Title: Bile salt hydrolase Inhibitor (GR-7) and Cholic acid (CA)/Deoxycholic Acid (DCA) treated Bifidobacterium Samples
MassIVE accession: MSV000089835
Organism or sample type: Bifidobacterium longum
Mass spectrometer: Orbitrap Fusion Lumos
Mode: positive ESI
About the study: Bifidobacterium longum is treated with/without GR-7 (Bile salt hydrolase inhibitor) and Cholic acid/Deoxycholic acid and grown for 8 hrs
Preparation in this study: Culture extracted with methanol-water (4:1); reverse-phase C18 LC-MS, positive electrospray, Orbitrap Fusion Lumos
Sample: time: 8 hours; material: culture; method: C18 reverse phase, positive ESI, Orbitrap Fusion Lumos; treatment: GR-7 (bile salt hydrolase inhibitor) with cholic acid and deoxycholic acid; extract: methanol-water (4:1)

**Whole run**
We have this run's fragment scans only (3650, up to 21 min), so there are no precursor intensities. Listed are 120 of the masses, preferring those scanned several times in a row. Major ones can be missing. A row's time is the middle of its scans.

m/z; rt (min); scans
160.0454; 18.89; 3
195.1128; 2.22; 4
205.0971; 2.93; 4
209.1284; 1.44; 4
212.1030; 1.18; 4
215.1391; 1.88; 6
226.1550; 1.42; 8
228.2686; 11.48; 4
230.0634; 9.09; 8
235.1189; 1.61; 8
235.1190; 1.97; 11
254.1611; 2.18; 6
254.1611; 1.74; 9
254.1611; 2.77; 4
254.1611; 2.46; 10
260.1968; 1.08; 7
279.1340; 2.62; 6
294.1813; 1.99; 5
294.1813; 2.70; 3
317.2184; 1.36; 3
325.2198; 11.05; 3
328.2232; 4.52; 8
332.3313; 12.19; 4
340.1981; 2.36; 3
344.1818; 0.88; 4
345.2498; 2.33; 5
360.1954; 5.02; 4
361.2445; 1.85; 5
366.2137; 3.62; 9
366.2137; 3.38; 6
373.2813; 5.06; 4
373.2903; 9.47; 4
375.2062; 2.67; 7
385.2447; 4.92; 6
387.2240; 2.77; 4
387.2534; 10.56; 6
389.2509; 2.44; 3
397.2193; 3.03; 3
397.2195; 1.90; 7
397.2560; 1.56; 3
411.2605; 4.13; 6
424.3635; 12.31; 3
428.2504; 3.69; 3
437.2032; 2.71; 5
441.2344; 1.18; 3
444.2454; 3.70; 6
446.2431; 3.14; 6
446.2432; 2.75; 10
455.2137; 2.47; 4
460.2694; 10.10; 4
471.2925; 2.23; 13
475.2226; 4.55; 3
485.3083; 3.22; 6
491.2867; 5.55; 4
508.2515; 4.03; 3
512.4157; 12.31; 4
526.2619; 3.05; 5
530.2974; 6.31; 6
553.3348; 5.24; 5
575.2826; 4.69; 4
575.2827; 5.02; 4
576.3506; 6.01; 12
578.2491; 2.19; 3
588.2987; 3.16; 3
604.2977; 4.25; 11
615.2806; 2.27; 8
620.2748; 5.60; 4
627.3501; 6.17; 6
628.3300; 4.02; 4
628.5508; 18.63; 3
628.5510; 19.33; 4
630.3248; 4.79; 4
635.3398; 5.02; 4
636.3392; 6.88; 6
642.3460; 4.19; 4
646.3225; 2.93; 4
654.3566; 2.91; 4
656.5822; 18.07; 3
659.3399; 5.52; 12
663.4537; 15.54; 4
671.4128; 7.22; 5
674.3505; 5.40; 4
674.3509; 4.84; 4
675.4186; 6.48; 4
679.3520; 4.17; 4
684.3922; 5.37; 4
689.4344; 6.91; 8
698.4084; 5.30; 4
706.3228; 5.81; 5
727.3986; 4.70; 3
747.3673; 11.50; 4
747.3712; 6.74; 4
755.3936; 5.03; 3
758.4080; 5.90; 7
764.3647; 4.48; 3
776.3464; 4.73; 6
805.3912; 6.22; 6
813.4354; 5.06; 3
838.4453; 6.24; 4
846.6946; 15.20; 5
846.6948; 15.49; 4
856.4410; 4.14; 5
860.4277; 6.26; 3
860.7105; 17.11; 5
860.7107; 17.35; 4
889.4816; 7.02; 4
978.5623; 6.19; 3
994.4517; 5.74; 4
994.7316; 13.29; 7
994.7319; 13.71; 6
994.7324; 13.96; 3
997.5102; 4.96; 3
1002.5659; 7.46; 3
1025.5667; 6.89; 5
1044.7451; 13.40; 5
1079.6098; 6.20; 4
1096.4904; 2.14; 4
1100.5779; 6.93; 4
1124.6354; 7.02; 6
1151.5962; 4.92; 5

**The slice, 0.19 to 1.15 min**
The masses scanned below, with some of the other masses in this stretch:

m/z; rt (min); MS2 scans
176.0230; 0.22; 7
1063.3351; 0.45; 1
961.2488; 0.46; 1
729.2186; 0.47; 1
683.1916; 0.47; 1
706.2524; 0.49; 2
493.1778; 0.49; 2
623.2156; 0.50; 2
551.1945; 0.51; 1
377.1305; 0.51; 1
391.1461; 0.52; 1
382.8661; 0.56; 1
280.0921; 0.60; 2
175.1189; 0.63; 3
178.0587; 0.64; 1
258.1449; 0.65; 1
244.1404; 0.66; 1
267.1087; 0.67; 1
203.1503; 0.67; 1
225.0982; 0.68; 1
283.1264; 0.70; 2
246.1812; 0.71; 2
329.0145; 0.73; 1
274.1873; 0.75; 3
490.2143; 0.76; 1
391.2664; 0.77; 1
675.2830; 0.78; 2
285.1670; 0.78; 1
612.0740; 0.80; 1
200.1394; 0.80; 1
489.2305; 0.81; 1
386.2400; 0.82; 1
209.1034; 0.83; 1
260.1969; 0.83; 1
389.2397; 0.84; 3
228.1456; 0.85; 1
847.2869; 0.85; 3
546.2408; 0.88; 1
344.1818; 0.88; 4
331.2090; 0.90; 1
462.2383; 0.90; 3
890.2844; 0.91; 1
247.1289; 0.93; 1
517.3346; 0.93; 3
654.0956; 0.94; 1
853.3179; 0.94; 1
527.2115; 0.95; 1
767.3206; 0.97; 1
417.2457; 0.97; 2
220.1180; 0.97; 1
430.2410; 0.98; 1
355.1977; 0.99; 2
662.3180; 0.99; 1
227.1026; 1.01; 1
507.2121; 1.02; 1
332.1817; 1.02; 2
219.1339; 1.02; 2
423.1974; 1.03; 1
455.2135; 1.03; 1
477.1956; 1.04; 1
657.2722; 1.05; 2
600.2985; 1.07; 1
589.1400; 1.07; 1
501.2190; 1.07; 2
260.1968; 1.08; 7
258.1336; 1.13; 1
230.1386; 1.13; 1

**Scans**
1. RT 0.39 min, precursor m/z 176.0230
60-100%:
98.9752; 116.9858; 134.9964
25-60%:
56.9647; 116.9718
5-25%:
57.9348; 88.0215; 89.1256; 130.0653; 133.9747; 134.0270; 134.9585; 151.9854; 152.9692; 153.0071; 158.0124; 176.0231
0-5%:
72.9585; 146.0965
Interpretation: Likely inorganic or metal-containing ion.

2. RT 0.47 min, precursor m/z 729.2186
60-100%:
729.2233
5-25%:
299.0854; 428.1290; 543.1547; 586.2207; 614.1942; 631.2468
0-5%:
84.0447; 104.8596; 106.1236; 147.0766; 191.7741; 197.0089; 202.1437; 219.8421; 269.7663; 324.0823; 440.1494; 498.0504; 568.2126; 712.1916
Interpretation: Precursor loses NH3 to 712.1916. Small ions: 147.0766 C5H11N2O3+, 84.0447 C4H6NO+. Often a marker: 84.0447 (glutamate or glutamine fragment); isomers are possible.

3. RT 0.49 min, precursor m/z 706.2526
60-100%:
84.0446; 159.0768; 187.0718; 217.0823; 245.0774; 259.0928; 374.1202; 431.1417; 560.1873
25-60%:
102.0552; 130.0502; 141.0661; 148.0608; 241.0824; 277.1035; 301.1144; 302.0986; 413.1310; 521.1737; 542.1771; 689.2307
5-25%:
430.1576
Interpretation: Ion C26H40N7O16+, likely [M+H]+ of C26H39N7O16; structure open. Likely class: Polypeptides. A better scan would help confirm this.
Fragment ions:
- 84.0446 C4H6NO+
- 102.0552 C4H8NO2+
- 130.0502 C5H8NO3+
- 141.0661 C6H9N2O2+
- 159.0768 C6H11N2O3+
- 301.1144 C11H17N4O6+
- 413.1310 C16H21N4O9+
- 560.1873 C24H28N6O10+•

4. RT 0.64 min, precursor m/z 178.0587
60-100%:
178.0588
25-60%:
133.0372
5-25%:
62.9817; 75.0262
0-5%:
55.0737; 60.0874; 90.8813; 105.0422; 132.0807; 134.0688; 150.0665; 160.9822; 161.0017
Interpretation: [M+Na]+ of C6H9N3O2, probably histidine, NC(Cc1c[nH]cn1)C(=O)O. Likely class: Carboxylic acids and derivatives.
Structure candidates for C6H9N3O2 [M+Na]+, most likely first:
- 79% histidine, NC(Cc1c[nH]cn1)C(=O)O
- 5% NC(Cc1cn2n1C2)C(=O)O
- 3% 2-amino-3-(4H-pyrazol-3-yl)propanoic acid, NC(CC1=NN=CC1)C(=O)O
- 13% something else
Fragment ions:
- 105.0422 C4H6N2Na+
- 133.0372 C5H6N2NaO+
- 134.0688 C5H9N3Na+
- 178.0588 C6H9N3NaO2+ precursor

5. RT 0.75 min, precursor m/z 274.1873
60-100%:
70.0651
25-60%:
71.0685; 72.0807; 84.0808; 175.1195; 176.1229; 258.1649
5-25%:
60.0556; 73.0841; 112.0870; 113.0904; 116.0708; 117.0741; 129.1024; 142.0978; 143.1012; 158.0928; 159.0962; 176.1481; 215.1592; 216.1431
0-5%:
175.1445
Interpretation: Ion C11H24N5O3+, likely [M+H]+ of C11H23N5O3; structure open. Likely class: Carboxylic acids and derivatives.
Fragment ions:
- 70.0651 C4H8N+
- 72.0807 C4H10N+
- 84.0808 C5H10N+
- 112.0870 C5H10N3+
- 116.0708 C5H10NO2+
- 129.1024 C6H13N2O+
- 142.0978 C6H12N3O+
- 158.0928 C6H12N3O2+
- 175.1195 C6H15N4O2+
- 175.1445 C8H19N2O2+

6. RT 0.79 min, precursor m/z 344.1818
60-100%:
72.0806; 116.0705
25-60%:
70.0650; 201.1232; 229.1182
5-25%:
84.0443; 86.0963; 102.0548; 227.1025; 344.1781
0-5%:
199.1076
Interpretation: Ion C15H26N3O6+, likely [M+H]+ of C15H25N3O6; structure open.
Fragment ions:
- 70.0650 C4H8N+
- 72.0806 C4H10N+
- 84.0443 C4H6NO+
- 86.0963 C5H12N+
- 102.0548 C4H8NO2+
- 116.0705 C5H10NO2+
- 199.1076 C9H15N2O3+
- 201.1232 C9H17N2O3+
- 227.1025 C10H15N2O4+
- 229.1182 C10H17N2O4+
- 344.1781 C15H26N3O6+ precursor

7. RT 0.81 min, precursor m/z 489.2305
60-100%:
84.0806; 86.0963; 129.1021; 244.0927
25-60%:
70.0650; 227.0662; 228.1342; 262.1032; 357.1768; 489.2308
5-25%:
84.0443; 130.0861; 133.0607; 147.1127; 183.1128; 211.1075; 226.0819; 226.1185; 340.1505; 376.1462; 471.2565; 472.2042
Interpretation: Ion C19H33N6O9+, likely [M+H]+ of C19H32N6O9; structure open.
Fragment ions:
- 70.0650 C4H8N+
- 84.0443 C4H6NO+
- 84.0806 C5H10N+
- 86.0963 C5H12N+
- 129.1021 C6H13N2O+
- 130.0861 C6H12NO2+
- 133.0607 C4H9N2O3+
- 147.1127 C6H15N2O2+
- 183.1128 C9H15N2O2+
- 211.1075 C10H15N2O3+
- 226.0819 C9H12N3O4+
- 226.1185 C10H16N3O3+
- 227.0662 C9H11N2O5+
- 228.1342 C10H18N3O3+
- 244.0927 C9H14N3O5+
- 262.1032 C9H16N3O6+
- 340.1505 C15H22N3O6+
- 357.1768 C15H25N4O6+
- 376.1462 C13H22N5O8+
- 472.2042 C19H30N5O9+
- 489.2308 C19H33N6O9+ precursor

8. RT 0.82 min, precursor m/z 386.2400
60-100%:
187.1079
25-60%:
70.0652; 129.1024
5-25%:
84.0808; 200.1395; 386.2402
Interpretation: Ion C17H32N5O5+, likely [M+H]+ of C17H31N5O5; structure open. Likely class: Polypeptides.
Structure candidates for C17H31N5O5 [M+H]+, most likely first:
- 14% CC(NC(=O)C1CCCN1C(=O)C(C)NC(=O)C(N)CCCCN)C(=O)O (in silico)
- 3% CC(N)C(=O)NC(CCCCN)C(=O)N1CCCC1C(=O)NC(C)C(=O)O (in silico)
- 83% something else
Fragment ions:
- 70.0652 C4H8N+
- 84.0808 C5H10N+
- 129.1024 C6H13N2O+
- 187.1079 C8H15N2O3+
- 200.1395 C9H18N3O2+
- 386.2402 C17H32N5O5+ precursor

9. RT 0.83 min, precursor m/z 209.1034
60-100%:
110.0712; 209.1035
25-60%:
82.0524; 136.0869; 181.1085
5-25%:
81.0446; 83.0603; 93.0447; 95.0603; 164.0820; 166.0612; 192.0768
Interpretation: The ion is C9H13N4O2+. Likely class: Carboxylic acids and derivatives.
Fragment ions:
- 81.0446 C4H5N2+
- 83.0603 C4H7N2+
- 93.0447 C5H5N2+
- 95.0603 C5H7N2+
- 110.0712 C5H8N3+
- 136.0869 C7H10N3+
- 164.0820 C8H10N3O+
- 166.0612 C7H8N3O2+
- 181.1085 C8H13N4O+
- 192.0768 C9H10N3O2+
- 209.1035 C9H13N4O2+ precursor

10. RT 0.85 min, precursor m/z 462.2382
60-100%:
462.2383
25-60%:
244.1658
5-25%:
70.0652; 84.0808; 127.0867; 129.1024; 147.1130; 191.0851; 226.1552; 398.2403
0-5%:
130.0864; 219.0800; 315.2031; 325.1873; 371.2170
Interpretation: Ion C19H36N5O6S+, likely [M+H]+ of C19H35N5O6S; structure open. Likely class: Polypeptides.
Structure candidates for C19H35N5O6S [M+H]+, most likely first:
- 13% CC(NC(=O)C(N)CCS(C)=O)C(=O)N1CCCC1C(=O)NC(CCCCN)C(=O)O (in silico)
- 87% something else
Fragment ions:
- 70.0652 C4H8N+
- 84.0808 C5H10N+
- 127.0867 C6H11N2O+
- 129.1024 C6H13N2O+
- 130.0864 C6H12NO2+
- 147.1130 C6H15N2O2+
- 226.1552 C11H20N3O2+
- 244.1658 C11H22N3O3+
- 315.2031 C14H27N4O4+
- 325.1873 C15H25N4O4+
- 371.2170 C18H31N2O6+
- 398.2403 C18H32N5O5+
- 462.2383 C19H36N5O6S+ precursor

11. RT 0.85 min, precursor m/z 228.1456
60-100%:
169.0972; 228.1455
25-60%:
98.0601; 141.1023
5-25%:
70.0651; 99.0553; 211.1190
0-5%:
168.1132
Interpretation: Ion C9H18N5O2+, likely [M+H]+ of C9H17N5O2; structure open. Likely class: Carboxylic acids and derivatives.
Structure candidates for C9H17N5O2 [M+H]+, most likely first:
- 15% CC1NC(=O)C(CCCNC(=N)N)NC1=O (in silico)
- 85% something else
Fragment ions:
- 70.0651 C4H8N+
- 98.0601 C5H8NO+
- 99.0553 C4H7N2O+
- 141.1023 C7H13N2O+
- 168.1132 C8H14N3O+
- 169.0972 C8H13N2O2+
- 211.1190 C9H15N4O2+
- 228.1455 C9H18N5O2+ precursor

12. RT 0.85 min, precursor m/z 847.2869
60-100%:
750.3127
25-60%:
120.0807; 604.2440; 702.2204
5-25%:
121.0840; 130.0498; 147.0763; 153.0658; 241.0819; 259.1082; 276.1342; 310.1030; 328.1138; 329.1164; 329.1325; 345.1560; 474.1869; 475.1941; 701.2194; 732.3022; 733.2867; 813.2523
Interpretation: Best ion formula, uncertain: C32H48N8O17P+. A better scan would help confirm this.

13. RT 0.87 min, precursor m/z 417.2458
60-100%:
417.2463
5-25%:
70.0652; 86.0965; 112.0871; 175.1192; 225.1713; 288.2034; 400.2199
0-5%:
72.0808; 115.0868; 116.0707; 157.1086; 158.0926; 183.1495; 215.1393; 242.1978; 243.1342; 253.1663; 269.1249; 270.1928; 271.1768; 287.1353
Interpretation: [M+H]+ of C17H32N6O6; a weak lead is Arg-Glu-Ile, CCC(C)C(NC(=O)C(CCC(=O)O)NC(=O)C(N)CCCN=C(N)N)C(=O)O or something close to it.
Fragment ions:
- 70.0652 C4H8N+
- 72.0808 C4H10N+
- 86.0965 C5H12N+
- 112.0871 C5H10N3+
- 115.0868 C5H11N2O+
- 116.0707 C5H10NO2+
- 157.1086 C6H13N4O+
- 158.0926 C6H12N3O2+
- 175.1192 C6H15N4O2+
- 183.1495 C10H19N2O+
- 215.1393 C10H19N2O3+
- 225.1713 C11H21N4O+
- 242.1978 C11H24N5O+
- 243.1342 C11H19N2O4+
- 253.1663 C12H21N4O2+
- 269.1249 C11H17N4O4+
- 270.1928 C12H24N5O2+
- 271.1768 C12H23N4O3+
- 287.1353 C11H19N4O5+
- 288.2034 C12H26N5O3+
- 400.2199 C17H30N5O6+
- 417.2463 C17H33N6O6+ precursor

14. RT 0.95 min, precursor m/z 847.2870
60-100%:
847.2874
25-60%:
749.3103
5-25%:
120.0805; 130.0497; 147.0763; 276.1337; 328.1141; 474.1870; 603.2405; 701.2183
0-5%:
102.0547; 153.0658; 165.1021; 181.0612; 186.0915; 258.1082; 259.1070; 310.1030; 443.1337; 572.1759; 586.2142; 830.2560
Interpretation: Ion C32H48N8O17P+, likely [M+H]+ of C32H47N8O17P; structure open.
Structure candidates for C32H47N8O17P [M+H]+, most likely first:
- 14% NC(=O)CCC(NC(=O)C(CCC(=O)O)NC(=O)C(CCC(=O)O)NC(=O)C(COP(=O)(O)O)NC(=O)C(CCC(N)=O)NC(=O)C(N)Cc1ccccc1)C(=O)O (in silico)
- 86% something else
Fragment ions:
- 102.0547 C4H8NO2+
- 120.0805 C8H10N+
- 130.0497 C5H8NO3+
- 147.0763 C5H11N2O3+
- 153.0658 C7H9N2O2+
- 181.0612 C8H9N2O3+
- 186.0915 C12H12NO+
- 749.3103 C32H45N8O13+
- 847.2874 C32H48N8O17P+ precursor

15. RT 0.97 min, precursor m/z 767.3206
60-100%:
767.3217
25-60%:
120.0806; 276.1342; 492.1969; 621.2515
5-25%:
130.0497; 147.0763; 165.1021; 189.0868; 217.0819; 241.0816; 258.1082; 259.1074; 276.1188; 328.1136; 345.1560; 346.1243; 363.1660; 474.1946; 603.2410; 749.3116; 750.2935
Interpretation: Ion C32H47N8O14+, likely [M+H]+ of C32H46N8O14; structure open. Likely class: Polypeptides.
Structure candidates for C32H46N8O14 [M+H]+, most likely first:
- 48% NC(=O)CCC(NC(=O)C(CCC(=O)O)NC(=O)C(CCC(=O)O)NC(=O)C(CO)NC(=O)C(CCC(N)=O)NC(=O)C(N)Cc1ccccc1)C(=O)O
- 52% something else
Fragment ions:
- 120.0806 C8H10N+
- 130.0497 C5H8NO3+
- 147.0763 C5H11N2O3+
- 165.1021 C9H13N2O+
- 189.0868 C7H13N2O4+
- 217.0819 C8H13N2O5+
- 241.0816 C10H13N2O5+
- 258.1082 C10H16N3O5+
- 259.1074 C14H15N2O3+
- 276.1188 C10H18N3O6+
- 276.1342 C14H18N3O3+
- 328.1136 C13H18N3O7+
- 346.1243 C13H20N3O8+
- 363.1660 C17H23N4O5+
- 474.1946 C17H28N7O9+
- 492.1969 C23H30N3O9+
- 621.2515 C27H37N6O11+
- 749.3116 C32H45N8O13+
- 750.2935 C32H44N7O14+
- 767.3217 C32H47N8O14+ precursor

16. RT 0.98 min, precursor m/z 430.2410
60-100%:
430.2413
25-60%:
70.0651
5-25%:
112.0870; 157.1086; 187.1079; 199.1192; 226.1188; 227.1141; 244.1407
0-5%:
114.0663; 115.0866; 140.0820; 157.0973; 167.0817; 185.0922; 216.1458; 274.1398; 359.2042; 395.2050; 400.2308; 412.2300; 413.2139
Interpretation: Ion C17H32N7O6+, likely [M+H]+ of C17H31N7O6; structure open.
Fragment ions:
- 70.0651 C4H8N+
- 112.0870 C5H10N3+
- 114.0663 C4H8N3O+
- 115.0866 C5H11N2O+
- 140.0820 C6H10N3O+
- 157.0973 C7H13N2O2+
- 157.1086 C6H13N4O+
- 167.0817 C8H11N2O2+
- 185.0922 C8H13N2O3+
- 187.1079 C8H15N2O3+
- 199.1192 C8H15N4O2+
- 216.1458 C8H18N5O2+
- 226.1188 C10H16N3O3+
- 227.1141 C9H15N4O3+
- 244.1407 C9H18N5O3+
- 274.1398 C11H20N3O5+
- 359.2042 C14H27N6O5+
- 400.2308 C16H30N7O5+
- 412.2300 C17H30N7O5+
- 413.2139 C17H29N6O6+
- 430.2413 C17H32N7O6+ precursor

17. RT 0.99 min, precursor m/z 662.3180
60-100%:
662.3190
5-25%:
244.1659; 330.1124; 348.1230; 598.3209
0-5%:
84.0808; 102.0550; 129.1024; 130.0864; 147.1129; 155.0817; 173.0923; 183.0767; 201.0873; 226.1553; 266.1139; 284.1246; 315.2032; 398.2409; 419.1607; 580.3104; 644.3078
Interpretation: Ion C27H48N7O10S+, likely [M+H]+ of C27H47N7O10S; structure open. Likely class: Polypeptides.
Structure candidates for C27H47N7O10S [M+H]+, most likely first:
- 17% CC(NC(=O)C(N)CCC(=O)O)C(=O)NC(CCS(C)=O)C(=O)NC(C)C(=O)N1CCCC1C(=O)NC(CCCCN)C(=O)O (in silico)
- 83% something else
Fragment ions:
- 84.0808 C5H10N+
- 102.0550 C4H8NO2+
- 129.1024 C6H13N2O+
- 130.0864 C6H12NO2+
- 147.1129 C6H15N2O2+
- 155.0817 C7H11N2O2+
- 173.0923 C7H13N2O3+
- 183.0767 C8H11N2O3+
- 226.1553 C11H20N3O2+
- 244.1659 C11H22N3O3+
- 315.2032 C14H27N4O4+
- 580.3104 C23H46N7O8S+
- 644.3078 C27H46N7O9S+
- 662.3190 C27H48N7O10S+ precursor

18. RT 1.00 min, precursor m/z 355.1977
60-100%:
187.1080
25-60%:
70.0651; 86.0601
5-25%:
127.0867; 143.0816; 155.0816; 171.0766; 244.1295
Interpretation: Ion C16H27N4O5+, likely [M+H]+ of C16H26N4O5; structure open.
Fragment ions:
- 70.0651 C4H8N+
- 86.0601 C4H8NO+
- 127.0867 C6H11N2O+
- 143.0816 C6H11N2O2+
- 155.0816 C7H11N2O2+
- 171.0766 C7H11N2O3+
- 187.1080 C8H15N2O3+
- 244.1295 C10H18N3O4+

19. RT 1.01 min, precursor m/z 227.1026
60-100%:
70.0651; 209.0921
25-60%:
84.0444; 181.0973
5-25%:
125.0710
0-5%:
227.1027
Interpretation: The ion is C10H15N2O4+. Likely class: Carboxylic acids and derivatives.
Fragment ions:
- 70.0651 C4H8N+
- 84.0444 C4H6NO+
- 125.0710 C6H9N2O+
- 181.0973 C9H13N2O2+
- 209.0921 C10H13N2O3+
- 227.1027 C10H15N2O4+ precursor

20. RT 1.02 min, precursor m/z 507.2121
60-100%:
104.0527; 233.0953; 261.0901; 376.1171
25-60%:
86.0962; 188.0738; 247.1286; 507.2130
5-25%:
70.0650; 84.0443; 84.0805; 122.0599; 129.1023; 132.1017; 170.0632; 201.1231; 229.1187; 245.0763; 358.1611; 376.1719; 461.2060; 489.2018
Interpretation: Ion C20H35N4O9S+, likely [M+H]+ of C20H34N4O9S; structure open.
Structure candidates for C20H34N4O9S [M+H]+, most likely first:
- 7% CSCCC(N)C(=O)NC(CCC(=O)O)C(=O)NC(CC(=O)O)C(=O)NC(CC(C)C)C(=O)O (in silico)
- 5% CCC(C)C(NC(=O)C(CC(=O)O)NC(=O)C(CCC(=O)O)NC(=O)C(N)CCSC)C(=O)O (in silico)
- 88% something else
Fragment ions:
- 70.0650 C4H8N+
- 84.0443 C4H6NO+
- 84.0805 C5H10N+
- 86.0962 C5H12N+
- 104.0527 C4H10NS+
- 122.0599 C7H8NO+
- 129.1023 C6H13N2O+
- 132.1017 C6H14NO2+
- 170.0632 C8H12NOS+
- 188.0738 C8H14NO2S+
- 201.1231 C9H17N2O3+
- 229.1187 C10H17N2O4+
- 245.0763 C9H13N2O6+
- 247.1286 C10H19N2O5+
- 358.1611 C15H24N3O7+
- 376.1171 C14H22N3O7S+
- 376.1719 C15H26N3O8+
- 461.2060 C19H33N4O7S+
- 489.2018 C20H33N4O8S+
- 507.2130 C20H35N4O9S+ precursor

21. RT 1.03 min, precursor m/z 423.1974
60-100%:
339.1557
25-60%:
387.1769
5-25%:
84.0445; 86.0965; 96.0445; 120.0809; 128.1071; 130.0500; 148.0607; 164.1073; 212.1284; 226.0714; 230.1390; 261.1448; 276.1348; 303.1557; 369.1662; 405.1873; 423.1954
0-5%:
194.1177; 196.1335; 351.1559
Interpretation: Ion C17H31N2O10+, likely [M+H]+ of C17H30N2O10; structure open. Likely class: Carboxylic acids and derivatives.
Structure candidates for C17H30N2O10 [M+H]+, most likely first:
- 14% N-Fructosyl isoleucylglutamate, CCC(C)C(NCC1(O)OCC(O)C(O)C1O)C(=O)NC(CCC(=O)O)C(=O)O
- 10% CC(C)CC(NCC(=O)C(O)C(O)C(O)CO)C(=O)NC(CCC(=O)O)C(=O)O (in silico)
- 76% something else
Fragment ions:
- 84.0445 C4H6NO+
- 86.0965 C5H12N+
- 96.0445 C5H6NO+
- 120.0809 C8H10N+
- 128.1071 C7H14NO+
- 130.0500 C5H8NO3+
- 148.0607 C5H10NO4+
- 164.1073 C10H14NO+
- 194.1177 C11H16NO2+
- 196.1335 C11H18NO2+
- 212.1284 C11H18NO3+
- 226.0714 C10H12NO5+
- 230.1390 C11H20NO4+
- 261.1448 C11H21N2O5+
- 303.1557 C13H23N2O6+
- 339.1557 C16H23N2O6+
- 351.1559 C17H23N2O6+
- 369.1662 C17H25N2O7+
- 387.1769 C17H27N2O8+
- 405.1873 C17H29N2O9+
- 423.1954 C17H31N2O10+ precursor

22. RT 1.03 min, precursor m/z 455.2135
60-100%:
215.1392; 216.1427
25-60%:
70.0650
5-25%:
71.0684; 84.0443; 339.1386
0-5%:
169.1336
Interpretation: Ion C20H31N4O8+, likely [M+H]+ of C20H30N4O8; structure open. Likely class: Polypeptides.
Structure candidates, most likely first:
- 14% CC(C)C(NC(=O)C1CCCN1C(=O)C(CCC(=O)O)NC(=O)C1CCC(=O)N1)C(=O)O as [M+H]+ (in silico)
- 6% CC(C)C(NC(=O)C1CCCN1C(=O)C(CCC(=O)O)NC(=O)C(N)CCC(=O)O)C(=O)O as [M+H-H2O]+ (in silico)
- 80% something else
Fragment ions:
- 70.0650 C4H8N+
- 84.0443 C4H6NO+
- 169.1336 C9H17N2O+
- 215.1392 C10H19N2O3+

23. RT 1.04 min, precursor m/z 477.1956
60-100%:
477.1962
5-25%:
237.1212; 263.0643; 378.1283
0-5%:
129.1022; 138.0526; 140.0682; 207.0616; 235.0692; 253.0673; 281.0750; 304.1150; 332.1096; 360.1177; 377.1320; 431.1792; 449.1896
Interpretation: Appears at about the same time as scan 22, and the two masses fit one molecule, C20H30N4O8, as [M+H]+ there and [M+Na]+ here. The ion is then C20H30N4NaO8+.
Structure candidates for C20H30N4O8 [M+Na]+, most likely first:
- 21% CC(C)C(NC(=O)C1CCCN1C(=O)C(CCC(=O)O)NC(=O)C1CCC(=O)N1)C(=O)O (in silico)
- 79% something else
Fragment ions:
- 129.1022 C6H13N2O+
- 138.0526 C5H9NNaO2+
- 140.0682 C5H11NNaO2+
- 207.0616 C6H11N2O6+
- 235.0692 C9H12N2NaO4+
- 237.1212 C10H18N2NaO3+
- 263.0643 C10H12N2NaO5+
- 281.0750 C10H14N2NaO6+
- 304.1150 C14H19NNaO5+
- 377.1320 C16H22N2NaO7+
- 477.1962 C20H30N4NaO8+ precursor

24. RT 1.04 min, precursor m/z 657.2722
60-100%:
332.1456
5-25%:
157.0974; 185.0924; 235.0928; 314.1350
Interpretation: Ion C27H41N6O13+, likely [M+H]+ of C27H40N6O13; structure open. Likely class: Peptidomimetics.
Structure candidates for C27H40N6O13 [M+H]+, most likely first:
- 22% CC(C)C(NC(=O)C(CC(=O)O)NC(=O)C1CCC(=O)N1)C(=O)N1CCCC1C(=O)NC(CO)C(=O)NC(CCC(=O)O)C(=O)O (in silico)
- 78% something else
Fragment ions:
- 157.0974 C7H13N2O2+
- 185.0924 C8H13N2O3+
- 314.1350 C13H20N3O6+
- 332.1456 C13H22N3O7+

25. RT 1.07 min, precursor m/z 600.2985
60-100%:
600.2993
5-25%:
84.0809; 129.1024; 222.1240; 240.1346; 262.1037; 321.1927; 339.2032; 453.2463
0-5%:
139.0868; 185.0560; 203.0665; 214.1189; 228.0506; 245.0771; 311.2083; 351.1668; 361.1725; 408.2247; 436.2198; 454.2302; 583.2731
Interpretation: Ion C25H42N7O10+, likely [M+H]+ of C25H41N7O10; structure open. Likely class: Peptidomimetics.
Structure candidates for C25H41N7O10 [M+H]+, most likely first:
- 13% CC(C)C(NC(=O)C(CCCCN)NC(=O)C1CCC(=O)N1)C(=O)NC(CC(N)=O)C(=O)NC(CCC(=O)O)C(=O)O (in silico)
- 87% something else
Fragment ions:
- 84.0809 C5H10N+
- 129.1024 C6H13N2O+
- 139.0868 C7H11N2O+
- 214.1189 C9H16N3O3+
- 222.1240 C11H16N3O2+
- 240.1346 C11H18N3O3+
- 311.2083 C15H27N4O3+
- 321.1927 C16H25N4O3+
- 339.2032 C16H27N4O4+
- 351.1668 C16H23N4O5+
- 408.2247 C19H30N5O5+
- 436.2198 C20H30N5O6+
- 453.2463 C20H33N6O6+
- 454.2302 C20H32N5O7+
- 583.2731 C25H39N6O10+
- 600.2993 C25H42N7O10+ precursor

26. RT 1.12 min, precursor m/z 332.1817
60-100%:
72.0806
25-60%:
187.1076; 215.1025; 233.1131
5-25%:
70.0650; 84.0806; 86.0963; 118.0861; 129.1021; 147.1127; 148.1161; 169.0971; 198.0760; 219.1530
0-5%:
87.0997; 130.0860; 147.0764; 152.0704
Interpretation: [M+H]+ of C14H25N3O6; a weak lead is Val-Asp-Val, CC(C)C(N)C(=O)NC(CC(=O)O)C(=O)NC(C(=O)O)C(C)C or something close to it.
Fragment ions:
- 70.0650 C4H8N+
- 72.0806 C4H10N+
- 84.0806 C5H10N+
- 86.0963 C5H12N+
- 118.0861 C5H12NO2+
- 129.1021 C6H13N2O+
- 130.0860 C6H12NO2+
- 147.0764 C5H11N2O3+
- 147.1127 C6H15N2O2+
- 152.0704 C8H10NO2+
- 169.0971 C8H13N2O2+
- 187.1076 C8H15N2O3+
- 198.0760 C9H12NO4+
- 215.1025 C9H15N2O4+
- 233.1131 C9H17N2O5+

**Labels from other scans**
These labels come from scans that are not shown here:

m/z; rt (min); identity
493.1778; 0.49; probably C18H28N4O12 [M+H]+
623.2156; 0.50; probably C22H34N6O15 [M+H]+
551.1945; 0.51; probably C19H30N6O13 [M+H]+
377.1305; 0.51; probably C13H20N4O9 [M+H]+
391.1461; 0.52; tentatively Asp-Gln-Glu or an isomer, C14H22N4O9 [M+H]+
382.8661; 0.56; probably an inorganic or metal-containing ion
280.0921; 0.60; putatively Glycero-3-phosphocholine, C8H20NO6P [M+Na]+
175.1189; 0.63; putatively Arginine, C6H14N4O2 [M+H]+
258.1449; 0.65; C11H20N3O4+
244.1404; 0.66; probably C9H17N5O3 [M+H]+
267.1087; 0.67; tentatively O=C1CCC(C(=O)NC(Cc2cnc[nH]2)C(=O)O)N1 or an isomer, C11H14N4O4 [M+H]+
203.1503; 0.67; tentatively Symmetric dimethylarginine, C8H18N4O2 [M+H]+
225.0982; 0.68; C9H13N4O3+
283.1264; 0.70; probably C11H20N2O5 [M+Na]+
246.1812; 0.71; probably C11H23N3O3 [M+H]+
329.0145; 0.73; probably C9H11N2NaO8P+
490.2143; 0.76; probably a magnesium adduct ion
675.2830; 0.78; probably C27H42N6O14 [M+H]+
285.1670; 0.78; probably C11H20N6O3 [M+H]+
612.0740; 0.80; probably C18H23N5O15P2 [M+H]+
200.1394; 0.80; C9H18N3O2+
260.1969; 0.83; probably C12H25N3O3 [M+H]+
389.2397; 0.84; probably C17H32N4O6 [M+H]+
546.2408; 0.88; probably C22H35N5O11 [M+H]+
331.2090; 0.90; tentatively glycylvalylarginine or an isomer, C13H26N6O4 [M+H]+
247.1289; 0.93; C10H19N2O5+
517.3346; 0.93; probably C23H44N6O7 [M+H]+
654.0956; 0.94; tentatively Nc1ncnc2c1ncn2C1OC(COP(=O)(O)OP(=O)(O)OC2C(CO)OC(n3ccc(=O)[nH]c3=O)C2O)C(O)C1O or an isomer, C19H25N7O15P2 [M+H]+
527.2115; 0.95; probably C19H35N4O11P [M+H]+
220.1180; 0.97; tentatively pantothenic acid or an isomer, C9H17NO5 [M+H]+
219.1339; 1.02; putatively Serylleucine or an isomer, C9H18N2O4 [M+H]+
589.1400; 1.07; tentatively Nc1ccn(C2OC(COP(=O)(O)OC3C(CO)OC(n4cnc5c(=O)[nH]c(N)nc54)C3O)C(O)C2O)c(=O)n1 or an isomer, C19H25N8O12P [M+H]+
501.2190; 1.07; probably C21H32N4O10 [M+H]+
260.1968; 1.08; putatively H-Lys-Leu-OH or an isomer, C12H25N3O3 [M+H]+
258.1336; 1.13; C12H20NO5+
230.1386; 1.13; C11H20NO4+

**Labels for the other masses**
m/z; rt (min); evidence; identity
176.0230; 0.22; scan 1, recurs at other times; probably an inorganic or metal-containing ion (perhaps background, or a peak's tail)
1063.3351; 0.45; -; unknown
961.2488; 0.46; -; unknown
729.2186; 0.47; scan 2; unknown
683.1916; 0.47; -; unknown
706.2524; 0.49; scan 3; probably C26H39N7O16 [M+H]+
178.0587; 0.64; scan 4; likely histidine, C6H9N3O2 [M+Na]+
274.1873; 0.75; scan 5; probably C11H23N5O3 [M+H]+
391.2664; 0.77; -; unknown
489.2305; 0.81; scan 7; probably C19H32N6O9 [M+H]+
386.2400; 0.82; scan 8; probably C17H31N5O5 [M+H]+
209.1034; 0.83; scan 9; C9H13N4O2+
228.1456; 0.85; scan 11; probably C9H17N5O2 [M+H]+
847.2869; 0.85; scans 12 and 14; probably C32H47N8O17P [M+H]+
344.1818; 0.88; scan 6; probably C15H25N3O6 [M+H]+
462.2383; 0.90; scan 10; probably C19H35N5O6S [M+H]+
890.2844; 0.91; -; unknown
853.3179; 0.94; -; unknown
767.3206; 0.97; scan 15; probably C32H46N8O14 [M+H]+
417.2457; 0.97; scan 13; tentatively Arg-Glu-Ile or an isomer, C17H32N6O6 [M+H]+
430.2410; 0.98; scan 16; probably C17H31N7O6 [M+H]+
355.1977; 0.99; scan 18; probably C16H26N4O5 [M+H]+
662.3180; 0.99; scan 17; probably C27H47N7O10S [M+H]+
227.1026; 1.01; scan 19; C10H15N2O4+
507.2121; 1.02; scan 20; probably C20H34N4O9S [M+H]+
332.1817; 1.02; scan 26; tentatively Val-Asp-Val or an isomer, C14H25N3O6 [M+H]+
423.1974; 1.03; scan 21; probably C17H30N2O10 [M+H]+
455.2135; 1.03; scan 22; probably C20H30N4O8 [M+H]+
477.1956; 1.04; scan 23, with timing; probably [M+Na]+ of the molecule that gives 455.2135 (C20H30N4O8)
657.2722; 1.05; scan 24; probably C27H40N6O13 [M+H]+
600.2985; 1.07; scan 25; probably C25H41N7O10 [M+H]+

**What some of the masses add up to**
- At 1.03 min, 2 masses probably come from one molecule, C20H30N4O8: 455.2135 [M+H]+ and 477.1956 [M+Na]+.